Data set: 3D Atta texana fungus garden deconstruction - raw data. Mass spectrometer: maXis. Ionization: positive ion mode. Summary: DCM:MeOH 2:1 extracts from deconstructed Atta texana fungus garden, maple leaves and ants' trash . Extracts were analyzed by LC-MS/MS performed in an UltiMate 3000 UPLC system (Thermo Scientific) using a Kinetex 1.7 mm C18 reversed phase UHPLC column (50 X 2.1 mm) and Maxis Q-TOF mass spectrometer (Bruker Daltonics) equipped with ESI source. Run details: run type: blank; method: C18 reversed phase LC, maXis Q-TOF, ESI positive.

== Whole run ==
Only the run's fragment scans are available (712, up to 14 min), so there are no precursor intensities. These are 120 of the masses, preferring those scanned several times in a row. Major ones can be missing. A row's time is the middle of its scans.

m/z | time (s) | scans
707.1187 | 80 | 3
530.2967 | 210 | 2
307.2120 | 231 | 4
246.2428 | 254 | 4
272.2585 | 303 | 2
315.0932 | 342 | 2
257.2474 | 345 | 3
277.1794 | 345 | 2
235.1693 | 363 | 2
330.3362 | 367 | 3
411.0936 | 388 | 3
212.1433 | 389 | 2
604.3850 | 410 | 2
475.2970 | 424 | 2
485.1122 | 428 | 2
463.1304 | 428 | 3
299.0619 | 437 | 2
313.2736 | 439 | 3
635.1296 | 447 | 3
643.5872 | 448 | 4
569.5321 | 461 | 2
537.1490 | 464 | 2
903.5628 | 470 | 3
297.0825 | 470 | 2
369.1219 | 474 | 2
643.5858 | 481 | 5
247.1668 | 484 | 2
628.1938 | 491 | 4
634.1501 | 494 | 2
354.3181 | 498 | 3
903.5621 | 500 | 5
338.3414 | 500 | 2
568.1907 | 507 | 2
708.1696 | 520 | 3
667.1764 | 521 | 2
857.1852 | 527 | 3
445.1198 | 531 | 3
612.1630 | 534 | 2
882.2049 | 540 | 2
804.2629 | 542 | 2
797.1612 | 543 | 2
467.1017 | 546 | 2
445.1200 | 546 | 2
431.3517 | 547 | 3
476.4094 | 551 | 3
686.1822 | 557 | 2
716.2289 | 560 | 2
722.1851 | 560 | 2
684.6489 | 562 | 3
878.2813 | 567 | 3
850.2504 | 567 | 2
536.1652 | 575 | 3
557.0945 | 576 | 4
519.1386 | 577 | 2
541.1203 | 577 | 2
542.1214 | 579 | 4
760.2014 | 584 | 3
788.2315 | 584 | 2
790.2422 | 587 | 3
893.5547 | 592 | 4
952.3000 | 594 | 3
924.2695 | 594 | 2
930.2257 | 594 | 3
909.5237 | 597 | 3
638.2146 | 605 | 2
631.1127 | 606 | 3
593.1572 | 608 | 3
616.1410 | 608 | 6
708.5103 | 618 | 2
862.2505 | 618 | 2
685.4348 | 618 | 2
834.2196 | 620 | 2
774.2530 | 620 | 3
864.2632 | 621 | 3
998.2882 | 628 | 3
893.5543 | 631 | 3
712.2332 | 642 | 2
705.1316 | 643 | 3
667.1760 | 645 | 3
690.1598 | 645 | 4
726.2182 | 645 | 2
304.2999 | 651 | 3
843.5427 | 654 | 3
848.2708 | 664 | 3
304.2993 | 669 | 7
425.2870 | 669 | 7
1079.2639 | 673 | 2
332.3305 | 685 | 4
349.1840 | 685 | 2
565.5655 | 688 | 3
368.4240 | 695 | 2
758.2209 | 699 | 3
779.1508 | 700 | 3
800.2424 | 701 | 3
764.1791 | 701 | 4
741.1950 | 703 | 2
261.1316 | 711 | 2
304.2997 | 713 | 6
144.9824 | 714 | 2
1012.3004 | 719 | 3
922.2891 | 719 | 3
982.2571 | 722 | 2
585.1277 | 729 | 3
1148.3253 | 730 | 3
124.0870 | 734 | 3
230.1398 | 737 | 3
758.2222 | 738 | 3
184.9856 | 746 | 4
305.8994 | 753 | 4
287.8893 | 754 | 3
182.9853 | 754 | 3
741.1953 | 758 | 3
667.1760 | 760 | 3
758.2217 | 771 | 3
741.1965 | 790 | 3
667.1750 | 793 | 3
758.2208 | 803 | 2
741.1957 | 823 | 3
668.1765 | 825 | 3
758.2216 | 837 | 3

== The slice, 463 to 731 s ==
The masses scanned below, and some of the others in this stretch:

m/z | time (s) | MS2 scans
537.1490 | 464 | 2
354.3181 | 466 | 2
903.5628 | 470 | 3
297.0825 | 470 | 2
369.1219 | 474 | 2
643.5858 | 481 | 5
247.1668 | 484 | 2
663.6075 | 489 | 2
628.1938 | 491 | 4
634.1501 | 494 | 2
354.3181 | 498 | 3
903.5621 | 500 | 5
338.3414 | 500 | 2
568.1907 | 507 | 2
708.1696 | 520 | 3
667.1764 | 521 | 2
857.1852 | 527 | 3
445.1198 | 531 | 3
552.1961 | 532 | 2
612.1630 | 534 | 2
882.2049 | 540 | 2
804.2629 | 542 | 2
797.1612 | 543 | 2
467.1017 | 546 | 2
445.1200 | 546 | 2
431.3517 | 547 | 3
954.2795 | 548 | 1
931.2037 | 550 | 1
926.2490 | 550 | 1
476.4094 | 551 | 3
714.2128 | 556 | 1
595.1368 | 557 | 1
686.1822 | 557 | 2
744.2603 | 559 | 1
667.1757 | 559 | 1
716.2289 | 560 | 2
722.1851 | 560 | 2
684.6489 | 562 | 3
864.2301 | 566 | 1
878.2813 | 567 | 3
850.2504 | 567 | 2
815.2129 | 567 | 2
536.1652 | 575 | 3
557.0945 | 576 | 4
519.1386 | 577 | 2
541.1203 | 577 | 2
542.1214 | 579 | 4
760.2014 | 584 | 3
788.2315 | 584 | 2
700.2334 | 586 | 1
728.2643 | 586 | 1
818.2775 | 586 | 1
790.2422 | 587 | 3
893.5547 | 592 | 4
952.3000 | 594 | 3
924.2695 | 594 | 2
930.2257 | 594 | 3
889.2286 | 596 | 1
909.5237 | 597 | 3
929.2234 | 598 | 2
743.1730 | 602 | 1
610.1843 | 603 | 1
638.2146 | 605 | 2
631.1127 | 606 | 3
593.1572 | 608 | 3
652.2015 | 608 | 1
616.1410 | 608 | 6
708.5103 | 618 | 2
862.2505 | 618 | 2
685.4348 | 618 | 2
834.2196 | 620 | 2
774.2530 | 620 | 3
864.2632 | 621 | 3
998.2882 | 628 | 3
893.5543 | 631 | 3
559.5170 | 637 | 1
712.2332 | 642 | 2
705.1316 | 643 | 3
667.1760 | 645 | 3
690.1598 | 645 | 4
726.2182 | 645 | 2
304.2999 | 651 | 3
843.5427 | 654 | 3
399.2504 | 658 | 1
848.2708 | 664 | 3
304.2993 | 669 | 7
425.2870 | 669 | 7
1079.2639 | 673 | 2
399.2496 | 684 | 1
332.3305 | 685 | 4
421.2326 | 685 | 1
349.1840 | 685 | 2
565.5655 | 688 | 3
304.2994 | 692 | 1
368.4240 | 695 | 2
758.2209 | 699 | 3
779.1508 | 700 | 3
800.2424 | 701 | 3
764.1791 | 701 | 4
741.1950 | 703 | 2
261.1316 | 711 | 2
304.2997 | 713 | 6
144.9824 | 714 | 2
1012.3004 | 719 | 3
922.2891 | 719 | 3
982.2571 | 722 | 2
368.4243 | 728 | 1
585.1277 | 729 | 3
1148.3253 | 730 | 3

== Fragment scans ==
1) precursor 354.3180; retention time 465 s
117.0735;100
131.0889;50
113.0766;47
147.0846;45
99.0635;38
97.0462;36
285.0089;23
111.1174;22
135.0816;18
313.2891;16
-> By mass alone: 111.1174 C8H15+.

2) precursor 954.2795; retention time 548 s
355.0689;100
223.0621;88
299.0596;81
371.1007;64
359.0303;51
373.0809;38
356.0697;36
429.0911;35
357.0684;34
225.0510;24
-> Likely siloxane background ion. Estimated probability 0.95.

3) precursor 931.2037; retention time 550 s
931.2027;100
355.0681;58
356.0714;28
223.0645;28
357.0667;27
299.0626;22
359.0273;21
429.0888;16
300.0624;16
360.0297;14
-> Likely siloxane background ion. Estimated probability 0.95.

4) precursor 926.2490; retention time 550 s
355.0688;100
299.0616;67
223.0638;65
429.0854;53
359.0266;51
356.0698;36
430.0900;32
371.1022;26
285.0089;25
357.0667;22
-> Likely siloxane background ion. Estimated probability 0.95.

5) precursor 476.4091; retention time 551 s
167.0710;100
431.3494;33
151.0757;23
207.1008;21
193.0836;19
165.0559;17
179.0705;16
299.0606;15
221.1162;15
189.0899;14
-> Best ion formula, uncertain: C30H54NO3+. A better scan would help confirm this. Estimated probability 0.81.
Peak assignments: 151.0757 = C9H11O2+; 167.0710 = C9H11O3+; 179.0705 = C10H11O3+; 189.0899 = C12H13O2+; 207.1008 = C12H15O3+; 221.1162 = C13H17O3+; 431.3494 = C28H47O3+ loss of C2H7N

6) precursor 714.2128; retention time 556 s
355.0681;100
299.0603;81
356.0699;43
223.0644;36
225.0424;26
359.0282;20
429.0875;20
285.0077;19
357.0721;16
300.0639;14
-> Likely siloxane background ion. Estimated probability 0.95.

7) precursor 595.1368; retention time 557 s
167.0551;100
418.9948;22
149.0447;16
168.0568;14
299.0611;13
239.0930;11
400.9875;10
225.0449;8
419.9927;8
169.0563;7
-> Likely siloxane background ion. Estimated probability 0.95.

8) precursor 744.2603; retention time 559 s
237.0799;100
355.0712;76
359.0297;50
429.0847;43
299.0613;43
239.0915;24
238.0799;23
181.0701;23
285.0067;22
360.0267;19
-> Likely siloxane background ion. Estimated probability 0.95.

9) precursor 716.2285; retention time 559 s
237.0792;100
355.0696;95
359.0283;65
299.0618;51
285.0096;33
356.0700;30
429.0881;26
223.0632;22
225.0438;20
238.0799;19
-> Likely siloxane background ion. Estimated probability 0.95.

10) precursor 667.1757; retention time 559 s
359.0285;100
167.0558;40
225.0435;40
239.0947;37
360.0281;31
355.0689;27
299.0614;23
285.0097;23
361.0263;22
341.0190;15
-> Likely siloxane background ion. Estimated probability 0.95.

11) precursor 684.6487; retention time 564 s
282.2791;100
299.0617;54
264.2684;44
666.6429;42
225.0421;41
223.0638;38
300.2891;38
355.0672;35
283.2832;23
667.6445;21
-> C42H86NO5+; most likely C42H85NO5 as [M+H]+. No structure assigned.

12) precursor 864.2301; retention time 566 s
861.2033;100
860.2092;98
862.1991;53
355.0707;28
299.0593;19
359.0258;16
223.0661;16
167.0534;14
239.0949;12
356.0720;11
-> Likely siloxane background ion. A better scan would help confirm this. Estimated probability 0.93.

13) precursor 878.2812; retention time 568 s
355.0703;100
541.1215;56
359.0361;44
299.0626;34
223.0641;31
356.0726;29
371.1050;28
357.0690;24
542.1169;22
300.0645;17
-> Likely siloxane background ion. Estimated probability 0.95.

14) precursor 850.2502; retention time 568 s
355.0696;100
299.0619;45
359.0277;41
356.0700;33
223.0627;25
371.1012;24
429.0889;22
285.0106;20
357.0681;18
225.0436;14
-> Likely siloxane background ion. Estimated probability 0.95.

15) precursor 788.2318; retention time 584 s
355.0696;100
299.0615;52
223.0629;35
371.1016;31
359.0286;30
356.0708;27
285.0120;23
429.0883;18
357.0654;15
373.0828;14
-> Likely siloxane background ion. Estimated probability 0.95.

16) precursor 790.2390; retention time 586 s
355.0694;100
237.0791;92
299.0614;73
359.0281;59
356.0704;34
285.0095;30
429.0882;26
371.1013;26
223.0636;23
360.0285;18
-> Likely siloxane background ion. Estimated probability 0.95.

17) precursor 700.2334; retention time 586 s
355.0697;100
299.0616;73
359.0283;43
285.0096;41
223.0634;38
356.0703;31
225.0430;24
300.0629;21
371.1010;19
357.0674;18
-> Likely siloxane background ion. Estimated probability 0.95.

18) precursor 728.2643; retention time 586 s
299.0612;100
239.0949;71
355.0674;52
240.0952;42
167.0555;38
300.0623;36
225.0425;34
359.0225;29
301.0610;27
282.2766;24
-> Likely siloxane background ion. Estimated probability 0.95.

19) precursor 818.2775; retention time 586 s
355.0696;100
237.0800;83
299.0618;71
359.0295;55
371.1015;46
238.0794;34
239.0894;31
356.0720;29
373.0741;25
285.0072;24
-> Likely siloxane background ion. Estimated probability 0.95.

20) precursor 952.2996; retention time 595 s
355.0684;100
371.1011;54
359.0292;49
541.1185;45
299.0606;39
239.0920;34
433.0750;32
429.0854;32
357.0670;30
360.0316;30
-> Likely siloxane background ion. A better scan would help confirm this. Estimated probability 0.93.

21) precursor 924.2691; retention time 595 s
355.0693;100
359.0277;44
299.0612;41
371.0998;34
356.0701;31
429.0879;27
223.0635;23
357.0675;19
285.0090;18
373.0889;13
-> Likely siloxane background ion. Estimated probability 0.95.

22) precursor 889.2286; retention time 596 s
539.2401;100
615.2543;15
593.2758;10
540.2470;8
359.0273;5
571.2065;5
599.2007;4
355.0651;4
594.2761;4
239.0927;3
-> Likely siloxane background ion. A better scan would help confirm this. Estimated probability 0.93.

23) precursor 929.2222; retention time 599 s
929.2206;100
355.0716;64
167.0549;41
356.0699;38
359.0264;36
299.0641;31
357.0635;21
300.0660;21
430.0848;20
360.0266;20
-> Likely siloxane background ion. A better scan would help confirm this. Estimated probability 0.93.

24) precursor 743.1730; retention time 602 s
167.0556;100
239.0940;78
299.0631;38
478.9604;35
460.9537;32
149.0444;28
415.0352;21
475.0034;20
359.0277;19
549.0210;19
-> Likely siloxane background ion. Estimated probability 0.95.

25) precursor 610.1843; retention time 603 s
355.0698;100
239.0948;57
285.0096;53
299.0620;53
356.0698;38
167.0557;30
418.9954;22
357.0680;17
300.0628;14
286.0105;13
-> Likely siloxane background ion. A better scan would help confirm this. Estimated probability 0.93.

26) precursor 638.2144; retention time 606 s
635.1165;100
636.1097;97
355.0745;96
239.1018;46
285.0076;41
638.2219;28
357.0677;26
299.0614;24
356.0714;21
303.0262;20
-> Likely siloxane background ion. A better scan would help confirm this. Estimated probability 0.93.

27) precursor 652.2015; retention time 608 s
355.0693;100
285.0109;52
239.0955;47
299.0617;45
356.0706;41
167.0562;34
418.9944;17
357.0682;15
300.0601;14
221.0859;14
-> Likely siloxane background ion. Estimated probability 0.95.

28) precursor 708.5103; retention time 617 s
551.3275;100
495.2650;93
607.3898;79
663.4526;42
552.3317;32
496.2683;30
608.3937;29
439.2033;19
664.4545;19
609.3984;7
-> Formula candidates: C37H76NO7P2+, score 0.14. Precursor loses C2H7N to 663.4526.

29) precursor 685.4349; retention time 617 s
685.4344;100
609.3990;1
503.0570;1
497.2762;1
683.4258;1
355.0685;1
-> Best ion formula, uncertain: C42H63NaO4P+. Another ion of the same compound would help confirm this.

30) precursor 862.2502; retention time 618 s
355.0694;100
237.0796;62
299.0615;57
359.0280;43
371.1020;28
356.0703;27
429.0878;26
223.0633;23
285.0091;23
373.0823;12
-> Likely siloxane background ion. Estimated probability 0.95.

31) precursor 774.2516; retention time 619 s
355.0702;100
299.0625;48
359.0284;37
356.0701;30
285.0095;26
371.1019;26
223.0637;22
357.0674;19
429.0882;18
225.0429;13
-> Likely siloxane background ion. Estimated probability 0.95.

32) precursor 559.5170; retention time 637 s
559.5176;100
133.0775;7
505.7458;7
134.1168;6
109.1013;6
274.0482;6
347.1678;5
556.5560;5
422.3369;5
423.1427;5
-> Composition C34H68N2NaO2+; not identified further. Another ion of the same compound would help confirm this.

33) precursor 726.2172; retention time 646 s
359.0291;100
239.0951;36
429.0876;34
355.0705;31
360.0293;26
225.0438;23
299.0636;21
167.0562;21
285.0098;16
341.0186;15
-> Likely siloxane background ion. Estimated probability 0.95.

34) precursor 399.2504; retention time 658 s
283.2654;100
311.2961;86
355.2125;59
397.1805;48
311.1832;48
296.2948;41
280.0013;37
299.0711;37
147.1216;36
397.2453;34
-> Composition C18H40O7P+; not identified further. Another ion of the same compound would help confirm this.

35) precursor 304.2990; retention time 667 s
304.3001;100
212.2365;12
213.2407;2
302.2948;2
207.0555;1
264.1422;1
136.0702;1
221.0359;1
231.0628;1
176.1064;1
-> Composition C21H38N+; not identified further. Estimated probability 0.95. Likely class: Benzene and substituted derivatives.
Peak assignments: 212.2365 = C14H30N+ loss of C7H8

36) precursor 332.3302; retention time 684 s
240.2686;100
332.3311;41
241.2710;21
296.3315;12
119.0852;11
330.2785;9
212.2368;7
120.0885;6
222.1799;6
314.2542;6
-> Tentatively Benzyl-dimethyl-tetradecylammonium, CCCCCCCCCCCCCC[N+](C)(C)Cc1ccccc1 or a related isomer (C23H42N, [M]+). Estimated probability 0.57.
Peak assignments: 119.0852 = C9H11+; 212.2368 = C14H30N+; 240.2686 = C16H34N+ loss of C7H8; 332.3311 = precursor

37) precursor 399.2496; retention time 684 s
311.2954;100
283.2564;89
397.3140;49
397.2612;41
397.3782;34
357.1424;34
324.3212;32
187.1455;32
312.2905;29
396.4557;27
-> Best ion formula, uncertain: C18H40O7P+. Another ion of the same compound would help confirm this.

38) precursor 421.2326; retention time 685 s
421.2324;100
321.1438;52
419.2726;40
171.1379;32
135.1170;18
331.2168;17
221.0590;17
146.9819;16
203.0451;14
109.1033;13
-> [M+Na]+ of C18H39O7P; best candidate, uncertain: Tri(butoxyethyl)phosphate, CCCCOCCOP(=O)(OCCOCCCC)OCCOCCCC.

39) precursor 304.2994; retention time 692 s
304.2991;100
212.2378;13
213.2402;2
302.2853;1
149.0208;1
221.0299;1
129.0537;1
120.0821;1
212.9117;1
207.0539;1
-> Composition C21H38N+; not identified further. Estimated probability 0.98. Likely class: Benzene and substituted derivatives.
Peak assignments: 212.2378 = C14H30N+ loss of C7H8; 304.2991 = precursor

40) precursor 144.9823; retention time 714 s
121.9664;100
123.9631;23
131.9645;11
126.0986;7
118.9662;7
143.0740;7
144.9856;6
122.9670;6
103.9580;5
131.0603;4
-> Likely inorganic or metal-containing ion. Estimated probability 0.80.

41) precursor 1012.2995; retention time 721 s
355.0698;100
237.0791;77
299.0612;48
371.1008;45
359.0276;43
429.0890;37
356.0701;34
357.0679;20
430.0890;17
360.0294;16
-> Likely siloxane background ion. Estimated probability 0.95.

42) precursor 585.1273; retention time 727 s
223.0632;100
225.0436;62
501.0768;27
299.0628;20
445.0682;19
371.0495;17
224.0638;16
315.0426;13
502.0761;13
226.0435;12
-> Likely siloxane background ion. Estimated probability 0.95.

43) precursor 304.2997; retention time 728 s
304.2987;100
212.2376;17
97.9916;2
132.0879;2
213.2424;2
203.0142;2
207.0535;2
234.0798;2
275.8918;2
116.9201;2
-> Tentatively Benzododecinium, CCCCCCCCCCCC[N+](C)(C)Cc1ccccc1 or a related isomer (C21H38N, [M]+). Estimated probability 0.57.
Peak assignments: 212.2376 = C14H30N+ loss of C7H8; 304.2987 = precursor

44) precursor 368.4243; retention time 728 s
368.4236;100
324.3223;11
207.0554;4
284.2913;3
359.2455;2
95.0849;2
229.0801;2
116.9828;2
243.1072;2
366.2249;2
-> Best ion formula, uncertain: C25H54N+.

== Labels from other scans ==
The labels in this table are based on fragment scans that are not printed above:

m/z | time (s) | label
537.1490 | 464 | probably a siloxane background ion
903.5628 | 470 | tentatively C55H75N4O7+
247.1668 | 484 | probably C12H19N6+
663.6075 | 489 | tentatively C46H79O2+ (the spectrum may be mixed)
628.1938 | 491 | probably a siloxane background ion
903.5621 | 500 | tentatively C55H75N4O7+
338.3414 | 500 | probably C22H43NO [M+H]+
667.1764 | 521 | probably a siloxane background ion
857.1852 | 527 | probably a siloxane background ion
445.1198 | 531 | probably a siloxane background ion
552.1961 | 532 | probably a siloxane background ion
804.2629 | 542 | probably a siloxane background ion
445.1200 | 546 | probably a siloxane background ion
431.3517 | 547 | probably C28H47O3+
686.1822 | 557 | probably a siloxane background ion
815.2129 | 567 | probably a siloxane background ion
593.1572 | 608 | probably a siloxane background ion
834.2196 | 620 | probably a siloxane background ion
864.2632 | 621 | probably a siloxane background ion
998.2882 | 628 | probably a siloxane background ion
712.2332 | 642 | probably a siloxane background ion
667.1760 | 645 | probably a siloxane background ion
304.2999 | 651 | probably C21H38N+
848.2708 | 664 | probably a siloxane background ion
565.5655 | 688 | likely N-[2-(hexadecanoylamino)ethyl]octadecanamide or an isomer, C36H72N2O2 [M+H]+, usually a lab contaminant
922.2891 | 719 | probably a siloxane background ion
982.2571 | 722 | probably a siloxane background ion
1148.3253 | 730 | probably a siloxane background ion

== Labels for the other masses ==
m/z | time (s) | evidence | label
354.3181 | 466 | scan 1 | not assigned
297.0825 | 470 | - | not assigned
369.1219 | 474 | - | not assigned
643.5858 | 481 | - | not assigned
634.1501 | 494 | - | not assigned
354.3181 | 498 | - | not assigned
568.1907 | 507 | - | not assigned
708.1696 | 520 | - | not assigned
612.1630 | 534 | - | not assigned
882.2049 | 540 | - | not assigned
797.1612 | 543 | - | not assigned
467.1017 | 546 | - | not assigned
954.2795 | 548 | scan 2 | probably a siloxane background ion
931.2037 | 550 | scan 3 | probably a siloxane background ion
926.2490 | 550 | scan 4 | probably a siloxane background ion
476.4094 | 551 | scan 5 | tentatively C30H54NO3+
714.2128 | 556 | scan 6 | probably a siloxane background ion
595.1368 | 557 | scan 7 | probably a siloxane background ion
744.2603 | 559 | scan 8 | probably a siloxane background ion
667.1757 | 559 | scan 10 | probably a siloxane background ion
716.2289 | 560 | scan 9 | probably a siloxane background ion
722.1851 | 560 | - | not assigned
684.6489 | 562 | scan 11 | probably C42H85NO5 [M+H]+
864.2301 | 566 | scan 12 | probably a siloxane background ion
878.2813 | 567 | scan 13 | probably a siloxane background ion
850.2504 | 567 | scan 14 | probably a siloxane background ion
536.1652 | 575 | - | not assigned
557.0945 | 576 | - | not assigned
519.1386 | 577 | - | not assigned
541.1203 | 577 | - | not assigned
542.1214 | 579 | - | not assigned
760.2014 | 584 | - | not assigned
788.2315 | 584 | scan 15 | probably a siloxane background ion
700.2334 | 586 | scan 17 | probably a siloxane background ion
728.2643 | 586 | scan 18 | probably a siloxane background ion
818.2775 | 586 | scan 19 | probably a siloxane background ion
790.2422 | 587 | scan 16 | probably a siloxane background ion
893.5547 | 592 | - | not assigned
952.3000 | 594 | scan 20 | probably a siloxane background ion
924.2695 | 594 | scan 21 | probably a siloxane background ion
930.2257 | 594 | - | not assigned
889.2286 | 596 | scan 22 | probably a siloxane background ion
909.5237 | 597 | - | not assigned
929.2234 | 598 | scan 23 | probably a siloxane background ion
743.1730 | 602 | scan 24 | probably a siloxane background ion
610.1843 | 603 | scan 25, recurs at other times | probably a siloxane background ion (perhaps background, or a peak's tail)
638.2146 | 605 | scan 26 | probably a siloxane background ion
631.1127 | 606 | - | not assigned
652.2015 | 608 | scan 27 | probably a siloxane background ion
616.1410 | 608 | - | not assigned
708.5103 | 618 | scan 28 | not assigned
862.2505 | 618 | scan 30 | probably a siloxane background ion
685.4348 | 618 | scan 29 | tentatively C42H63NaO4P+
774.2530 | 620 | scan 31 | probably a siloxane background ion
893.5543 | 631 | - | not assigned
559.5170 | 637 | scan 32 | probably C34H68N2NaO2+
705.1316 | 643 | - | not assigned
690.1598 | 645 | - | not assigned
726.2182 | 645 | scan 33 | probably a siloxane background ion
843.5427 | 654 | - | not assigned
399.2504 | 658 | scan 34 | probably C18H40O7P+
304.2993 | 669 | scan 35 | C21H38N+
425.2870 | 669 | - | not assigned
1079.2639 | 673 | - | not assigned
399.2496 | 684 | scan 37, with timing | probably [M+H]+ of the molecule that gives 421.2326 (tentatively Tri(butoxyethyl)phosphate), usually a lab contaminant
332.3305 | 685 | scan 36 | tentatively Benzyl-dimethyl-tetradecylammonium or an isomer, C23H42N [M]+, usually a lab contaminant
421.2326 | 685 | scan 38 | tentatively Tri(butoxyethyl)phosphate, C18H39O7P [M+Na]+, usually a lab contaminant
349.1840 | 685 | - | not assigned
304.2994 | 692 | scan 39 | C21H38N+
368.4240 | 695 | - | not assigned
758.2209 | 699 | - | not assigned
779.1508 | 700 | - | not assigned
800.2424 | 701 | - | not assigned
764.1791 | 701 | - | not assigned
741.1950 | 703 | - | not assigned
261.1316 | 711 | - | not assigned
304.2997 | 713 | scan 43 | tentatively Benzododecinium or an isomer, C21H38N [M]+, usually a lab contaminant
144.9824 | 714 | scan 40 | probably an inorganic or metal-containing ion
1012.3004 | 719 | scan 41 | probably a siloxane background ion
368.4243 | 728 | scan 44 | tentatively C25H54N+
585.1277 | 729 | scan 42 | probably a siloxane background ion

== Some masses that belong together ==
- At 685 s, 2 masses probably come from one molecule, tentatively Tri(butoxyethyl)phosphate (C18H39O7P), usually a lab contaminant: 421.2326 [M+Na]+ and 399.2496 [M+H]+.